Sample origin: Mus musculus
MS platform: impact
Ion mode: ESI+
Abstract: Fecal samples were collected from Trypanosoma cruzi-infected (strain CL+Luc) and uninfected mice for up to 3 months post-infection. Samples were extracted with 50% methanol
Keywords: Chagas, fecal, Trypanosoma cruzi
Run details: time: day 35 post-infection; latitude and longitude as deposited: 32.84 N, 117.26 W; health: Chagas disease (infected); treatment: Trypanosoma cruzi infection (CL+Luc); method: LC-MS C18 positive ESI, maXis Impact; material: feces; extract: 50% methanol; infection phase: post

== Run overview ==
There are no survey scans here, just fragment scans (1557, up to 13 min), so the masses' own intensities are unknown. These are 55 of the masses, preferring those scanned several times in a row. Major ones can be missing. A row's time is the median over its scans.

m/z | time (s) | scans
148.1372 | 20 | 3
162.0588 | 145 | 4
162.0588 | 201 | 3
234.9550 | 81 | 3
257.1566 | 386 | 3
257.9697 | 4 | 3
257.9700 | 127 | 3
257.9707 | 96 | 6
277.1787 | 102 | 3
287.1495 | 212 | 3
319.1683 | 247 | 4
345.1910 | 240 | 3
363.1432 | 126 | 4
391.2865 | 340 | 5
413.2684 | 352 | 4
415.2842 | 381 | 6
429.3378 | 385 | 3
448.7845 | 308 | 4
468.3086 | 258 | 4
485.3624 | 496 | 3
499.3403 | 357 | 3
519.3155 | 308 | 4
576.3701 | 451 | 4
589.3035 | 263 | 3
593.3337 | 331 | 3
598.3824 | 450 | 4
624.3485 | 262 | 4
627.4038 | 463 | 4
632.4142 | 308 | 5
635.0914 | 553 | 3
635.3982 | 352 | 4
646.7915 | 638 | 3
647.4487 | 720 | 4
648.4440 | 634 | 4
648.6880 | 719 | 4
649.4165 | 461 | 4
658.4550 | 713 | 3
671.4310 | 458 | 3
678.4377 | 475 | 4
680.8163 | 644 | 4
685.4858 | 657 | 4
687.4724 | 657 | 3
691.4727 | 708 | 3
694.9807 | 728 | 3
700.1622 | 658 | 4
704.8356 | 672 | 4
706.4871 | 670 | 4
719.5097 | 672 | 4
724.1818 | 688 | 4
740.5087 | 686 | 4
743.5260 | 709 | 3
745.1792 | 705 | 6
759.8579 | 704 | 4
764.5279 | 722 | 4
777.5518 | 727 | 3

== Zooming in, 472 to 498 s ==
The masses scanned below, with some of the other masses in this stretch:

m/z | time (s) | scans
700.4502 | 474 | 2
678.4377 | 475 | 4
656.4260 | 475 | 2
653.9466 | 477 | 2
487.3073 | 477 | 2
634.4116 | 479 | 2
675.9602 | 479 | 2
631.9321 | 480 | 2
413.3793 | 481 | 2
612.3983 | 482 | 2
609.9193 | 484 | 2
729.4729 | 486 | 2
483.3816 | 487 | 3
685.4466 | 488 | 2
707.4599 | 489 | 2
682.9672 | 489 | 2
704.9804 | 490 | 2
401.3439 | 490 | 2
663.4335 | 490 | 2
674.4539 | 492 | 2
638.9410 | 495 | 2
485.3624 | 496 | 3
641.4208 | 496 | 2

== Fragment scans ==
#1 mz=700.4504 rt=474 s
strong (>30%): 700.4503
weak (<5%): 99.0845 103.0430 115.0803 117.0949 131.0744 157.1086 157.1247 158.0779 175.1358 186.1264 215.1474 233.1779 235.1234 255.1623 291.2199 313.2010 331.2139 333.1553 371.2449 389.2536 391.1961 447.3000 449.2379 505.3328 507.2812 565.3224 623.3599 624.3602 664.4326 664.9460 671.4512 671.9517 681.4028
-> Mass differences fit 2 H2O to 664.4326.

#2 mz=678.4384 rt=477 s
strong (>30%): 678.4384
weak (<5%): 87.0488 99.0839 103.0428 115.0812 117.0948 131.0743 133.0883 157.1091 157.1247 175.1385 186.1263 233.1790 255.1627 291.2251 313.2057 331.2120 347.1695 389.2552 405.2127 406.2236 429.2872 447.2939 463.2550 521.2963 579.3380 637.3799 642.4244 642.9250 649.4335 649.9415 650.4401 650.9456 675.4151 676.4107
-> Mass differences fit CO to 650.4401.

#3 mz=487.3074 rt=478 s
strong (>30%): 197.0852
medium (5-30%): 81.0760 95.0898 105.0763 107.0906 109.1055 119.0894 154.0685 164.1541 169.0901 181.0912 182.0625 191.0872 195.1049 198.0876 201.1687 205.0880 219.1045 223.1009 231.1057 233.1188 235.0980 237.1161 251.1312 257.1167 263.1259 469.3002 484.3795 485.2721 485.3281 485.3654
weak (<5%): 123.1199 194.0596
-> Composition C29H43O6+; not identified further. A better scan would help confirm this. Some main peaks are unassigned, so the spectrum may be mixed.

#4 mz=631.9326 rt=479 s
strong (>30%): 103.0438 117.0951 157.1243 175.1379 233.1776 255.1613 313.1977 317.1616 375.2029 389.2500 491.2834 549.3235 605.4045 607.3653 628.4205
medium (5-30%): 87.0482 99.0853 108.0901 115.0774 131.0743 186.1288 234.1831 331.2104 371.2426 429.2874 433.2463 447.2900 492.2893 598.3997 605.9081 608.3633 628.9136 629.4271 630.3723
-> Unassigned.

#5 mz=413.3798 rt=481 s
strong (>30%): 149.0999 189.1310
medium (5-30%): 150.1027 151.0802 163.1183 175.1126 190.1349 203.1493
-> Tentative composition C29H49O+. A better scan would help confirm this. Some main peaks are unassigned, so the spectrum may be mixed.

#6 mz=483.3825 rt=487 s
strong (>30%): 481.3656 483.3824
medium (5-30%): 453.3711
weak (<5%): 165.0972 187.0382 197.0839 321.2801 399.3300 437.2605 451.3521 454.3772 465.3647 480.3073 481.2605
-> Tentative composition C30H52NaO3+. A better scan would help confirm this.

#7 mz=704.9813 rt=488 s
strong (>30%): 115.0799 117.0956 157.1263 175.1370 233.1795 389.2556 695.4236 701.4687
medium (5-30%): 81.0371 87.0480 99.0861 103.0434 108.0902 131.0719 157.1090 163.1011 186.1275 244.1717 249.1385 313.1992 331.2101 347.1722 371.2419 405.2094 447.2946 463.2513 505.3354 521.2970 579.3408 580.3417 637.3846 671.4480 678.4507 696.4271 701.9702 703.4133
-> Formula candidates: C18H21BrF2KN4O16+, score 1.00. Top candidate: [M+K]+ of C18H21BrF2N4O16. Under C18H21BrF2KN4O16+: assigned product ions: 186.1275 C13H16N+, 157.1090 C6H13N4O+, 131.0719 C6H11O3+.

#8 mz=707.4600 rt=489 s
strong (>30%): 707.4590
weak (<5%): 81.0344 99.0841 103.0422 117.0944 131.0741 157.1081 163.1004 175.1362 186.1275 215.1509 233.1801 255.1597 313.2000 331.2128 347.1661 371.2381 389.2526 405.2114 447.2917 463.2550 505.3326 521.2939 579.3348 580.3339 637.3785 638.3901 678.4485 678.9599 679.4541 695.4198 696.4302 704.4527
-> Tentative composition C34H68NaO13+. A better scan would help confirm this.

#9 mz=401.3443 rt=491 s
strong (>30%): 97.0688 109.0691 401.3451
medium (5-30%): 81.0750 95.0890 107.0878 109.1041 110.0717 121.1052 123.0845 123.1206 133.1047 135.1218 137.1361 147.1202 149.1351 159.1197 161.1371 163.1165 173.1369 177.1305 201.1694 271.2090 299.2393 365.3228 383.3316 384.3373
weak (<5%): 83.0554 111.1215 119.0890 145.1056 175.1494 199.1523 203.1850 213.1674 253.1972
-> Ion C27H45O2+, likely [M+H]+ of C27H44O2; structure open. Some main peaks are unassigned, so the spectrum may be mixed.

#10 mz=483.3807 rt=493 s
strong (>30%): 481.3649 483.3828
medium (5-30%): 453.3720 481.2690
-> Tentative composition C30H52NaO3+. A better scan would help confirm this.

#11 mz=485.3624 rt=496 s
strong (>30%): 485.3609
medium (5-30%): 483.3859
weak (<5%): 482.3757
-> Composition C29H50NaO4+; not identified further. Another ion of the same compound would help confirm this.

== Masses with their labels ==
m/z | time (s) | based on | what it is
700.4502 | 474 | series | likely a PEG-type polymer or detergent, one of a series with steps of C2H4O
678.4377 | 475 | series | likely a PEG-type polymer or detergent, one of a series with steps of C2H4O
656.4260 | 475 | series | likely a PEG-type polymer or detergent, one of a series with steps of C2H4O
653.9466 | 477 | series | likely a PEG-type polymer or detergent, one of a series with steps of C2H4O
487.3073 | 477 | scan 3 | probably C29H43O6+ (the spectrum may be mixed)
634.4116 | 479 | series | likely a PEG-type polymer or detergent, one of a series with steps of C2H4O
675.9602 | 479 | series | likely a PEG-type polymer or detergent, one of a series with steps of C2H4O
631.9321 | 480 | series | likely a PEG-type polymer or detergent, one of a series with steps of C2H4O
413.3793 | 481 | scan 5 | tentatively C29H49O+ (the spectrum may be mixed)
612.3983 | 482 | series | likely a PEG-type polymer or detergent, one of a series with steps of C2H4O
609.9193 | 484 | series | likely a PEG-type polymer or detergent, one of a series with steps of C2H4O
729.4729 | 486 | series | likely a PEG-type polymer or detergent, one of a series with steps of C2H4O
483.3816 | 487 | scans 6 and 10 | tentatively C30H52NaO3+
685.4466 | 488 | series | likely a PEG-type polymer or detergent, one of a series with steps of C2H4O
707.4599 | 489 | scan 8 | tentatively C34H68NaO13+, in a PEG-type series, so probably a contaminant
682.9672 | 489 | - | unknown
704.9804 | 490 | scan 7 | unknown
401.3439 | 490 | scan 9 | probably C27H44O2 [M+H]+ (the spectrum may be mixed)
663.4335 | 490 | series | likely a PEG-type polymer or detergent, one of a series with steps of C2H4O
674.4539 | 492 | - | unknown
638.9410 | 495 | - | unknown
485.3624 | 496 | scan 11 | probably C29H50NaO4+
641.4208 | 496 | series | likely a PEG-type polymer or detergent, one of a series with steps of C2H4O